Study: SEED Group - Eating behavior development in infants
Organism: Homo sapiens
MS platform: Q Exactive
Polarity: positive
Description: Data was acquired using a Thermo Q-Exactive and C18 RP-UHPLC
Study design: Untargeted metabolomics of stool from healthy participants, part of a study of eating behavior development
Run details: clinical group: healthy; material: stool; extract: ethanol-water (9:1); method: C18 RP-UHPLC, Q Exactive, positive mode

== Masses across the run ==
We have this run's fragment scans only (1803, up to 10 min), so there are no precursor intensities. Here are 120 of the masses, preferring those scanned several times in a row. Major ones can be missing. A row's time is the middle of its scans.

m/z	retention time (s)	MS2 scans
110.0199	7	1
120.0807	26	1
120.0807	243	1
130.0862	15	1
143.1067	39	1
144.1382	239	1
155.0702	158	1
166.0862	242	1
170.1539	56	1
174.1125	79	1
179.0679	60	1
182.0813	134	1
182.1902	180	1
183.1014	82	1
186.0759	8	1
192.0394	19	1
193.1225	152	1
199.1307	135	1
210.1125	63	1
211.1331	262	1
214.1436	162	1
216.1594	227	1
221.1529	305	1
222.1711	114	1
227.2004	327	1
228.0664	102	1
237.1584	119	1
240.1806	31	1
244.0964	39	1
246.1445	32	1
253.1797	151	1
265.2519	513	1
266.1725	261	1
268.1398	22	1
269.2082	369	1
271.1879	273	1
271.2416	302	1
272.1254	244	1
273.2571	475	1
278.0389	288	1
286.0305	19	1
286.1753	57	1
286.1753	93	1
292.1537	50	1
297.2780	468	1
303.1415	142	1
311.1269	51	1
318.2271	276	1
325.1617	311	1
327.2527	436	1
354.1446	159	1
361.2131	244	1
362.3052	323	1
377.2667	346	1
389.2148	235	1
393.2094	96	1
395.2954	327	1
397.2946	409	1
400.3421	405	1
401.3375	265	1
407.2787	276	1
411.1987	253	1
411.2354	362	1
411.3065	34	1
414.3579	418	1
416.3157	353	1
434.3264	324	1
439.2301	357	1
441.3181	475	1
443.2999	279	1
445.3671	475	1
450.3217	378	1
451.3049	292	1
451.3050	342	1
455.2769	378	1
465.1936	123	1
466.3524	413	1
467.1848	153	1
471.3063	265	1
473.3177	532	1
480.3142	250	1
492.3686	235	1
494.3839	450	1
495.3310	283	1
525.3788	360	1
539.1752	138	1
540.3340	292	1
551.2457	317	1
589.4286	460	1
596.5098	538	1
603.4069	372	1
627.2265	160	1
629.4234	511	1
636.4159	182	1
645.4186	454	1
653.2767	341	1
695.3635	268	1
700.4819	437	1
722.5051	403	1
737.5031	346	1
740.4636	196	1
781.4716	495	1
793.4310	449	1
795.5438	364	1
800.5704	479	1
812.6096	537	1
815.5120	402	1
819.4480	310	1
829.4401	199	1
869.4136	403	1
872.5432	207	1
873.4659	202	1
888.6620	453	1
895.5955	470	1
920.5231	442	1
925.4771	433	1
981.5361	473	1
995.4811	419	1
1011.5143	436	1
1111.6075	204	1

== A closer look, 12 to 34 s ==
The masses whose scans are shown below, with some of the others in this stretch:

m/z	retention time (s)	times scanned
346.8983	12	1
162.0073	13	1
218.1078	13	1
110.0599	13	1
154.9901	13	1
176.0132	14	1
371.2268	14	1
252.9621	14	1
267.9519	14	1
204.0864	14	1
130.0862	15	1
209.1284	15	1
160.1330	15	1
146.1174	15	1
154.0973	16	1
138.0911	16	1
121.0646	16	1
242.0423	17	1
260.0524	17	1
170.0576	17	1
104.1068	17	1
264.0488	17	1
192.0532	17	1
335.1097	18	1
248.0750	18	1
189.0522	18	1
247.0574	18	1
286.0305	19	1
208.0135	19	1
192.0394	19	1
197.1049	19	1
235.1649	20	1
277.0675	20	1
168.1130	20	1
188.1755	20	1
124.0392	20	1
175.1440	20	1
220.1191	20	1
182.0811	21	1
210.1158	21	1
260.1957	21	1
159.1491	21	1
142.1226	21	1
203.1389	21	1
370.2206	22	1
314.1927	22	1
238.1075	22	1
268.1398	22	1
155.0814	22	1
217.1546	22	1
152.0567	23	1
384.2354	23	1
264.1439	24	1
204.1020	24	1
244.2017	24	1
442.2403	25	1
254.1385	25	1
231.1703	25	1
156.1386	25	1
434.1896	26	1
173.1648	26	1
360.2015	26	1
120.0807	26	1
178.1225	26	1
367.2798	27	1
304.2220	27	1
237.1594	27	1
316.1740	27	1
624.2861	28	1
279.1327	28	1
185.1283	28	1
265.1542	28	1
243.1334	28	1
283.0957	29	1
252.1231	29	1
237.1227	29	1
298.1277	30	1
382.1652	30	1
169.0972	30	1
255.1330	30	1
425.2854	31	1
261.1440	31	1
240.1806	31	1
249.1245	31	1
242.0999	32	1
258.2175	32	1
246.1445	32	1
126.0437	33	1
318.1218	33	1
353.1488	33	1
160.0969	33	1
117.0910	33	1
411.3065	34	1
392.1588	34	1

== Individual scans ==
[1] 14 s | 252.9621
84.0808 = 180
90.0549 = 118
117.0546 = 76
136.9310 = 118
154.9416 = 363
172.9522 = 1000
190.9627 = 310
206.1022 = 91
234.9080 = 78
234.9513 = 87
Likely inorganic or metal-containing ion. This scan alone may not settle the call. Confidence 0.78.

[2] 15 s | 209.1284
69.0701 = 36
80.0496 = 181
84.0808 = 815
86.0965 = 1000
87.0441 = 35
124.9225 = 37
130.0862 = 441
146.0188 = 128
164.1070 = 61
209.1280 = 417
Ion formula C11H17N2O2+; adduct and structure open. Confidence 0.95.

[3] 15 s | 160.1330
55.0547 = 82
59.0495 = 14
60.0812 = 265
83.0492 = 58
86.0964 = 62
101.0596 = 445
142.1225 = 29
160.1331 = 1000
Ion formula C8H18NO2+; adduct and structure open. Confidence 1.00.

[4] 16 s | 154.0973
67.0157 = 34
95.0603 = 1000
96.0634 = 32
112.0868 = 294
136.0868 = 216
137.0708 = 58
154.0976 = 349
Mass differences fit H2O to 136.0868, C2H2O to 112.0868. [M+H]+ of C7H11N3O, probably N-Acetylhistamine, CC(=O)NCCc1c[nH]cn1. Confidence 0.88.
Structure candidates for C7H11N3O [M+H]+, most likely first: 0.88 N-Acetylhistamine, CC(=O)NCCc1c[nH]cn1; 0.12 other

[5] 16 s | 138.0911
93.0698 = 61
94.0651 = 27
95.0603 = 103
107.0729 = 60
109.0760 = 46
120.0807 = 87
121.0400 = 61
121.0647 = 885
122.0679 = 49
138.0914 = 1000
Ion formula C8H12NO+; adduct and structure open. Confidence 1.00. Likely class: Benzene and substituted derivatives.

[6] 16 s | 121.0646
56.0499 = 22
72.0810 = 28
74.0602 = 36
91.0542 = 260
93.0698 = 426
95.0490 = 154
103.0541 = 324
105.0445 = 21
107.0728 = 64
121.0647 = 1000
Ion formula C8H9O+; adduct and structure open. Confidence 1.00.

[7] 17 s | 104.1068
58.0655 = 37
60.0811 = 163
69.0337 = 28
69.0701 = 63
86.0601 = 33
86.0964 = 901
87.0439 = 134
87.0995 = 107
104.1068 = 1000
Ion formula C5H14NO+; adduct and structure open. Confidence 1.00.

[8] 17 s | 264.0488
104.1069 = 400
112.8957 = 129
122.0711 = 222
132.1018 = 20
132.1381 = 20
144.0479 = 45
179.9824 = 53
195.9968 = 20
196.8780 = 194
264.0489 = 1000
Unassigned.

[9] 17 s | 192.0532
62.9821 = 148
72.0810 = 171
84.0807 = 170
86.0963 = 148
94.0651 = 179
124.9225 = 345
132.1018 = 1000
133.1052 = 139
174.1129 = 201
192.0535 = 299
Comes out with scan 4, and together they fit one molecule, C7H11N3O, as [M+H]+ there and [M+K]+ here. So this ion is probably C7H11KN3O+.

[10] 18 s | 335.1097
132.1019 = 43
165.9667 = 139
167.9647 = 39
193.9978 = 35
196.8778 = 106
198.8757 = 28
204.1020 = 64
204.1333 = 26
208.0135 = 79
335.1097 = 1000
No annotation.

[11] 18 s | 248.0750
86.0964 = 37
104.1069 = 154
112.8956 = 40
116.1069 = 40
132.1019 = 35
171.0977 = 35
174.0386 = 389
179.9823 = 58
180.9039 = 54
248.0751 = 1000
Tentatively Acyclovir, Nc1nc(O)c2ncn(COCCO)c2n1 (C8H11N5O3, [M+Na]+). Confidence 0.60. Likely class: Imidazopyrimidines. This scan alone may not settle the call.
Structure candidates for C8H11N5O3 [M+Na]+, most likely first: 0.60 Acyclovir, Nc1nc(O)c2ncn(COCCO)c2n1; 0.03 2-amino-7-(2-hydroxyethoxymethyl)-1H-purin-6-one, Nc1nc2ncn(COCCO)c2c(=O)[nH]1; 0.37 other

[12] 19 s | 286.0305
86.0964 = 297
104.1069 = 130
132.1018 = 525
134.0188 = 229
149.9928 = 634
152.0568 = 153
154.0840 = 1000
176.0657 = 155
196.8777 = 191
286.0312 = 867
No confident match or formula.

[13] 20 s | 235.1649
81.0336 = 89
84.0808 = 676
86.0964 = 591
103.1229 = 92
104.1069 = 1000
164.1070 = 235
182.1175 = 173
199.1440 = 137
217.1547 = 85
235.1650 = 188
Likely formula C10H22N2O4 ([M+H]+, ion C10H23N2O4+). Confidence 0.92.

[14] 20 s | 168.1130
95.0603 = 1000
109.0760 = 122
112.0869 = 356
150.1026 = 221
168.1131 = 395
C8H13N3O, [M+H]+, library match (level 2). SMILES C(C)C(=O)NCCc1c[nH]cn1

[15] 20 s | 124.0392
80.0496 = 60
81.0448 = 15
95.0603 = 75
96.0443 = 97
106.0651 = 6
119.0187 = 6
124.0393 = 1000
Mass differences fit CO to 96.0443, CO2 to 80.0496. Tentatively nicotinic acid, O=C(O)c1cccnc1 (C6H5NO2, [M+H]+). Confidence 0.66.
Structure candidates for C6H5NO2 [M+H]+, most likely first: 0.66 nicotinic acid, O=C(O)c1cccnc1; 0.16 Isonicotinic acid, O=C(O)c1ccncc1; 0.03 1H-azepine-2,5-dione, O=c1cc[nH]c(=O)cc1; 0.15 other

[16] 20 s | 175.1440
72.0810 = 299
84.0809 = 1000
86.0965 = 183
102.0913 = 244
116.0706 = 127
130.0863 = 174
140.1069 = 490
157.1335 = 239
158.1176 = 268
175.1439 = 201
Likely formula C8H18N2O2 ([M+H]+, ion C8H19N2O2+). Confidence 0.77.

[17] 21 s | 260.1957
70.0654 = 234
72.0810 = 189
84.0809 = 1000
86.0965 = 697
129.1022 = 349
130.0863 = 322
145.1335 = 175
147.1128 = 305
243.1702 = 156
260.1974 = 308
Ion formula probably C12H26N3O3+. Confidence 0.53. Likely class: Carboxylic acids and derivatives.

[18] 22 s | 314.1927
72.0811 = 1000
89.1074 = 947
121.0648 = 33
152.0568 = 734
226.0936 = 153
By mass alone: 89.1074 C4H13N2+, 72.0811 C4H10N+.

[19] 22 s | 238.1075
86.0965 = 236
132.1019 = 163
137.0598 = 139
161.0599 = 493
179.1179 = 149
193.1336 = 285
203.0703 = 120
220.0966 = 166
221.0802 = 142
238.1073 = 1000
Mass differences fit NH3 to 221.0802, H2O to 220.0966, H2O + NH3 to 203.0703. Likely formula C12H15NO4 ([M+H]+, ion C12H16NO4+). Confidence 0.82.
Structure candidates for C12H15NO4 [M+H]+, most likely first: 0.14 O=C(O)CCC1NCCc2cc(O)c(O)cc21 (in silico); 0.86 other

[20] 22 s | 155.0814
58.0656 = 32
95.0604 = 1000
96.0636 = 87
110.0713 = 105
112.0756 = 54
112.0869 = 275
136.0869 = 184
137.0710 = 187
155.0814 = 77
Likely formula C7H10N2O2 ([M+H]+, ion C7H11N2O2+). Confidence 0.96.

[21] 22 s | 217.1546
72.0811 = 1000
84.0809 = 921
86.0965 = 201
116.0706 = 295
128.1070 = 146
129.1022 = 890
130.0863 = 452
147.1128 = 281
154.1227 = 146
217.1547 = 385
Ion formula C10H21N2O3+; adduct and structure open. Confidence 1.00.

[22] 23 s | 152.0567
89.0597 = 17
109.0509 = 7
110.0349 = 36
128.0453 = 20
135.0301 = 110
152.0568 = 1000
Ion formula C5H6N5O+; adduct and structure open. Confidence 1.00.

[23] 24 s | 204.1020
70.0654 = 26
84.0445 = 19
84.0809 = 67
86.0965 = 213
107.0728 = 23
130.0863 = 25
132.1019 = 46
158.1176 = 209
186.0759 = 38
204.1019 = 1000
Ion formula probably C12H14NO2+. This scan alone may not settle the call.

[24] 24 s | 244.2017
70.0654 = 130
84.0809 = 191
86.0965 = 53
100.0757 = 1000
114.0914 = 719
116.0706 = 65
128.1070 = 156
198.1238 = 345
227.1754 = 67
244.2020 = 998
Ion formula C12H26N3O2+; adduct and structure open. Confidence 1.00.

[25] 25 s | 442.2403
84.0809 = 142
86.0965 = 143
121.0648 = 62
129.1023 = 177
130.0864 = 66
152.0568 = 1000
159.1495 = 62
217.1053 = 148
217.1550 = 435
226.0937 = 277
By mass alone: 159.1495 C8H19N2O+, 130.0864 C6H12NO2+, 86.0965 C5H12N+, 84.0809 C5H10N+.

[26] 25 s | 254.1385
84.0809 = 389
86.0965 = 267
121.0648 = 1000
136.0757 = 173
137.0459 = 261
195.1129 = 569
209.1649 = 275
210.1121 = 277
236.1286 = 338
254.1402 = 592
Mass differences fit H2O to 236.1286. Ion formula probably C13H20NO4+. Confidence 0.55.

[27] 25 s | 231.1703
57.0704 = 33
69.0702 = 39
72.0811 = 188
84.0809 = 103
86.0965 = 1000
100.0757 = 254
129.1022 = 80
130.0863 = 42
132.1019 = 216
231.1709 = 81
Likely formula C11H22N2O3 ([M+H]+, ion C11H23N2O3+). Confidence 0.95.
Structure candidates for C11H22N2O3 [M+H]+, most likely first: 0.10 2-(5-aminopentanoylamino)-4-methylpentanoic acid, CC(C)CC(NC(=O)CCCCN)C(=O)O; 0.06 3-methyl-2-[4-(methylamino)butanoylamino]pentanoic acid, CCC(C)C(NC(=O)CCCNC)C(=O)O; 0.03 4-methyl-2-[4-(methylamino)butanoylamino]pentanoic acid, CNCCCC(=O)NC(CC(C)C)C(=O)O; 0.81 other

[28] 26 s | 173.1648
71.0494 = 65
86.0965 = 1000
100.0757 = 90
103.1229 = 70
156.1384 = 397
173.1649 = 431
Ion formula C9H21N2O+; adduct and structure open. Confidence 1.00. Likely class: Carboximidic acids and derivatives.

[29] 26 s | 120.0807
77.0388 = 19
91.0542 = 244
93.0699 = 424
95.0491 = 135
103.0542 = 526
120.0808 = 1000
Ion formula C8H10N+; adduct and structure open. Confidence 1.00.

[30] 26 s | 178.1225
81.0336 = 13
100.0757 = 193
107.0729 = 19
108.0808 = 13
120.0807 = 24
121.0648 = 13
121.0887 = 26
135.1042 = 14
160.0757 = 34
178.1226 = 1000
Ion formula C11H16NO+; adduct and structure open. May be an in-source fragment. Confidence 0.99.

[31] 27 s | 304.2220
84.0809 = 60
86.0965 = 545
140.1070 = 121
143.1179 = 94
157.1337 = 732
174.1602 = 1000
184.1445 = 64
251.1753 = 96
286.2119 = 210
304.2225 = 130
[M+H]+ of C14H29N3O4; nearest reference C(CN)CCCNC(=O)CCNC(=O)C(O)C(C)(C)CO, or a close isomer.

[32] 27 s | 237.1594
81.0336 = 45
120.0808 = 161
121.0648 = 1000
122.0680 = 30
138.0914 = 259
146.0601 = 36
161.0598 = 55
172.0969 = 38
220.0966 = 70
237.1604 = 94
Likely formula C13H20N2O2 ([M+H]+, ion C13H21N2O2+). Confidence 0.82.
Structure candidates for C13H20N2O2 [M+H]+, most likely first: 0.45 5-amino-N-[2-(4-hydroxyphenyl)ethyl]pentanamide, NCCCCC(=O)NCCc1ccc(O)cc1; 0.55 other

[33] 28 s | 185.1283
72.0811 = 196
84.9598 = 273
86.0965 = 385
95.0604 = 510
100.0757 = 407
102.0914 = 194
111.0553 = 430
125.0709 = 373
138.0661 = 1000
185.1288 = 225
Ion formula C9H17N2O2+; adduct and structure open. Confidence 0.98.
Structure candidates, most likely first: 0.26 pyrithyldione, CCC1(CC)C(=O)C=CN=C1O as [M+NH4]+; 0.06 1-(2-amino-2-methylpropanoyl)pyrrolidine-2-carbaldehyde, CC(C)(N)C(=O)N1CCCC1C=O as [M+H]+; 0.68 other

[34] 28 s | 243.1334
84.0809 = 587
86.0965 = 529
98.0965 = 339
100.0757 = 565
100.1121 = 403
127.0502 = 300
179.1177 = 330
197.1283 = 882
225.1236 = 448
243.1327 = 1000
Likely formula C11H18N2O4 ([M+H]+, ion C11H19N2O4+). Confidence 0.91.

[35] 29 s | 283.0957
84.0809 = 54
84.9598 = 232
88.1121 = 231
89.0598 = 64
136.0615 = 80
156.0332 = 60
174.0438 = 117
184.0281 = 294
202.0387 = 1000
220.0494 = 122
Likely calcium adduct ion: CaC11H19N2O4+. Confidence 0.77.

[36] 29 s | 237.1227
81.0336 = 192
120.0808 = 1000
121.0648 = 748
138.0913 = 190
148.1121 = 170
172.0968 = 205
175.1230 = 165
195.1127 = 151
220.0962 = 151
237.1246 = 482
Likely formula C12H16N2O3 ([M+H]+, ion C12H17N2O3+). Confidence 0.82.

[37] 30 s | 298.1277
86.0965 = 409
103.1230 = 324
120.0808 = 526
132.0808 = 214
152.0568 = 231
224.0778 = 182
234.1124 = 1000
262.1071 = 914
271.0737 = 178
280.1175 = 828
Likely formula C14H19NO6 ([M+H]+, ion C14H20NO6+). Confidence 0.92. Likely class: Carboxylic acids and derivatives.
Structure candidates for C14H19NO6 [M+H]+, most likely first: 0.24 O=C(O)C(Cc1ccccc1)NCC1(O)OCC(O)C1O; 0.19 O=C(O)C(Cc1ccccc1)NCC(=O)C(O)C(O)CO; 0.57 other

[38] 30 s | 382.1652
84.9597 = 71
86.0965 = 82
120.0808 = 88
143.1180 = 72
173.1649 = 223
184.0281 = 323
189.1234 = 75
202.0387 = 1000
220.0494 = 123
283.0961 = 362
By mass alone: 120.0808 C8H10N+, 86.0965 C5H12N+.

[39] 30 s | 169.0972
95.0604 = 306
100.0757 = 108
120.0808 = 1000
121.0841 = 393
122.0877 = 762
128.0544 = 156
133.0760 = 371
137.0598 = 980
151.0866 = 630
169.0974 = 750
Mass differences fit H2O to 151.0866, 2 H2O to 133.0760. Likely formula C8H12N2O2 ([M+H]+, ion C8H13N2O2+).

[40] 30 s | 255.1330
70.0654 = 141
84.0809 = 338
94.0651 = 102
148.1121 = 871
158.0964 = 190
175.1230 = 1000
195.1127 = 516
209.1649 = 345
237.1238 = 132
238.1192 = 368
Mass differences fit H2O to 237.1238, C2H4O2 to 195.1127. [M+H]+ of C12H18N2O4, probably pyrraline, NC(CCCCn1c(C=O)ccc1CO)C(=O)O. Confidence 0.79.
Structure candidates for C12H18N2O4 [M+H]+, most likely first: 0.79 pyrraline, NC(CCCCn1c(C=O)ccc1CO)C(=O)O; 0.21 other

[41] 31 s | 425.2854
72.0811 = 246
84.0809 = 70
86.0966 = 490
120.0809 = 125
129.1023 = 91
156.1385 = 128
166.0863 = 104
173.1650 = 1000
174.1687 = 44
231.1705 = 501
By mass alone: 156.1385 C9H18NO+, 120.0809 C8H10N+, 86.0966 C5H12N+, 84.0809 C5H10N+, 72.0811 C4H10N+. Often a marker: 86.0966 (leucine or isoleucine immonium); isomers are possible. Ranked ion formulas (unconfirmed): C19H41N2O8+ 0.19.

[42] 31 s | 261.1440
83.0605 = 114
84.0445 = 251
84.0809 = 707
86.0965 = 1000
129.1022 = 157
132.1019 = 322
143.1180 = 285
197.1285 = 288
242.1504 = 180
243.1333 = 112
Likely formula C11H20N2O5 ([M+H]+, ion C11H21N2O5+). Confidence 0.94.
Structure candidates for C11H20N2O5 [M+H]+, most likely first: 0.07 gamma-Glu-Ile, CCC(C)C(NC(=O)CCC(N)C(=O)O)C(=O)O; 0.04 gamma-Glutamylleucine, CC(C)CC(NC(=O)CCC(N)C(=O)O)C(=O)O; 0.89 other

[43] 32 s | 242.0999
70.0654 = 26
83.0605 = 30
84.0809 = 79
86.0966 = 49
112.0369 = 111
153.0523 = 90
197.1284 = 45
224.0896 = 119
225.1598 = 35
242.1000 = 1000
Likely formula C9H17NO5 ([M+Na]+, ion C9H17NNaO5+). Confidence 0.94.
Structure candidates for C9H17NO5 [M+Na]+, most likely first: 0.26 pantothenic acid, CC(C)(CO)C(O)C(=O)NCCC(=O)O; 0.74 other

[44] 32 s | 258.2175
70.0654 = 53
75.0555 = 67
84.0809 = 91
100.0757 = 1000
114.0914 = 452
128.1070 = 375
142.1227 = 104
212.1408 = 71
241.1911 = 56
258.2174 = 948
Likely formula C13H27N3O2 ([M+H]+, ion C13H28N3O2+). Confidence 0.84.
Structure candidates for C13H27N3O2 [M+H]+, most likely first: 0.12 CCCC(=O)NCCCCNCCCNC(C)=O (in silico); 0.07 CCCC(=O)NCCCNCCCCNC(C)=O (in silico); 0.81 other

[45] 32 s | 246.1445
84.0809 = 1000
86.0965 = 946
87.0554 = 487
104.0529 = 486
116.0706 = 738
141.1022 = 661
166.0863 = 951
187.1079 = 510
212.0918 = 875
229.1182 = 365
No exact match. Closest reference: aspartylleucine, CC(C)CC(NC(=O)C(N)CC(=O)O)C(=O)O ([M+H]+ 247.1288), shifted by -0.9840 (+HN -O). So [M+H]+ of C10H19N3O4. The link is tentative.

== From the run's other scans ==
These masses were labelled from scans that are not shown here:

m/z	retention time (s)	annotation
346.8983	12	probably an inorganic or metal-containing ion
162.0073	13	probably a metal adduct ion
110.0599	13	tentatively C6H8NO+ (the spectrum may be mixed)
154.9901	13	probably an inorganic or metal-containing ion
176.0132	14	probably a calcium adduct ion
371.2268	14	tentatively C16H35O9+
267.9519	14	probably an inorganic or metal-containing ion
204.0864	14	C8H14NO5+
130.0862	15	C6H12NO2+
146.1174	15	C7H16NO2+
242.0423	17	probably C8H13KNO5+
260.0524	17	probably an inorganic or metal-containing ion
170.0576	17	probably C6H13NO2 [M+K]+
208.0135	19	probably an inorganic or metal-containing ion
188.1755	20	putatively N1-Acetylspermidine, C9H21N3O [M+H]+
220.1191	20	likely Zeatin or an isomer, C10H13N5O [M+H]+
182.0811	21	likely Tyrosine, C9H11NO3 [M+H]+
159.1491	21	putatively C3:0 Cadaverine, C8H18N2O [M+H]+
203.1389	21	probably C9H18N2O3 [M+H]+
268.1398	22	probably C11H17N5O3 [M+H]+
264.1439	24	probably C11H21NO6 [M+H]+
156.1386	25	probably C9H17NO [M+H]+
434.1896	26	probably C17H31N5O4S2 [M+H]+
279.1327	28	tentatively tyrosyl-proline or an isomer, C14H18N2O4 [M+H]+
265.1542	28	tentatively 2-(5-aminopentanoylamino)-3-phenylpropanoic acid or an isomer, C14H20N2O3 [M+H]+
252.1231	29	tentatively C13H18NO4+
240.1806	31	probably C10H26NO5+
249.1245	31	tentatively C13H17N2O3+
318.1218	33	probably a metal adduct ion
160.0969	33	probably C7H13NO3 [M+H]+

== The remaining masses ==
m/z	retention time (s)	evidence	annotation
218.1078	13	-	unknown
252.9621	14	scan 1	probably an inorganic or metal-containing ion
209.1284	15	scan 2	C11H17N2O2+
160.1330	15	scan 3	C8H18NO2+
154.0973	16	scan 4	likely N-Acetylhistamine, C7H11N3O [M+H]+
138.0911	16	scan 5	C8H12NO+
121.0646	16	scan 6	C8H9O+
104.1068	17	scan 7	C5H14NO+
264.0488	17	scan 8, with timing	probably [M+K]+ of the molecule that gives 248.0750 (tentatively Acyclovir)
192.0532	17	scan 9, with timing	probably [M+K]+ of the molecule that gives 154.0973 (likely N-Acetylhistamine)
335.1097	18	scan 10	unknown
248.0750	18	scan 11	tentatively Acyclovir, C8H11N5O3 [M+Na]+
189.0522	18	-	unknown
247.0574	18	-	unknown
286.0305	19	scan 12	unknown
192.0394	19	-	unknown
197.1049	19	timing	probably [M+K]+ of the molecule that gives 159.1491 (putatively C3:0 Cadaverine)
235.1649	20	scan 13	probably C10H22N2O4 [M+H]+
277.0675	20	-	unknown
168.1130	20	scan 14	putatively CCC(=O)NCCc1c[nH]cn1, C8H13N3O [M+H]+
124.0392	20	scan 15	tentatively nicotinic acid, C6H5NO2 [M+H]+
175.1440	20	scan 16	probably C8H18N2O2 [M+H]+
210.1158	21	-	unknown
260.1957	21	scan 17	tentatively C12H26N3O3+
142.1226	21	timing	probably [M+H-NH3]+ of the molecule that gives 159.1491 (putatively C3:0 Cadaverine)
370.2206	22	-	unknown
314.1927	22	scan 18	unknown
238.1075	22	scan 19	probably C12H15NO4 [M+H]+
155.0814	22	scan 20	probably C7H10N2O2 [M+H]+
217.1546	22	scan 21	C10H21N2O3+
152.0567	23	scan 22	C5H6N5O+
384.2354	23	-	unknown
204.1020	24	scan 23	tentatively C12H14NO2+
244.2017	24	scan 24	C12H26N3O2+
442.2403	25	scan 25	unknown
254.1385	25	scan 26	tentatively C13H20NO4+
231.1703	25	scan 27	probably C11H22N2O3 [M+H]+
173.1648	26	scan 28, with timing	probably [M+NH4]+ of the molecule that gives 156.1386 (C9H17NO)
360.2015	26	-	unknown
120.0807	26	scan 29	C8H10N+
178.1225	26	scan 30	C11H16NO+
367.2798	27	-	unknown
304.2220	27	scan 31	tentatively CC(C)(CO)C(O)C(=O)NCCC(=O)NCCCCCN or an isomer, C14H29N3O4 [M+H]+
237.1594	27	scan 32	probably C13H20N2O2 [M+H]+
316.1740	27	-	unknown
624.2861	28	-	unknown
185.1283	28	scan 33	C9H17N2O2+
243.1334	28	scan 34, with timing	probably [M+H-H2O]+ of the molecule that gives 261.1440 (C11H20N2O5)
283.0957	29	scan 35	probably a calcium adduct ion
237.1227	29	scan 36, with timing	probably [M+H-H2O]+ of the molecule that gives 255.1330 (likely pyrraline)
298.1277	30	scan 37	probably C14H19NO6 [M+H]+
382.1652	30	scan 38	unknown
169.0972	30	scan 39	probably C8H12N2O2 [M+H]+
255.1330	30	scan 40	likely pyrraline, C12H18N2O4 [M+H]+
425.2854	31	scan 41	unknown
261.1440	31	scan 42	probably C11H20N2O5 [M+H]+
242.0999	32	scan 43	probably C9H17NO5 [M+Na]+
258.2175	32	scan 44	probably C13H27N3O2 [M+H]+
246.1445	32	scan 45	probably C10H19N3O4 [M+H]+
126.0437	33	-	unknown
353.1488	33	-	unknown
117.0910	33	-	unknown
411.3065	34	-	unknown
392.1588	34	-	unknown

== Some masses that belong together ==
- At 16 s, 2 masses probably come from one molecule, likely N-Acetylhistamine (C7H11N3O): 154.0973 [M+H]+ and 192.0532 [M+K]+.
- At 18 s, 2 masses probably come from one molecule, tentatively Acyclovir (C8H11N5O3): 248.0750 [M+Na]+ and 264.0488 [M+K]+.
- At 21 s, 3 masses probably come from one molecule, putatively C3:0 Cadaverine (C8H18N2O): 159.1491 [M+H]+, 197.1049 [M+K]+ and 142.1226 [M+H-NH3]+.
- At 25 s, 2 masses probably come from one molecule, C9H17NO: 156.1386 [M+H]+ and 173.1648 [M+NH4]+.
- At 30 s, 2 masses probably come from one molecule, likely pyrraline (C12H18N2O4): 255.1330 [M+H]+ and 237.1227 [M+H-H2O]+.
- At 31 s, 2 masses probably come from one molecule, C11H20N2O5: 261.1440 [M+H]+ and 243.1334 [M+H-H2O]+.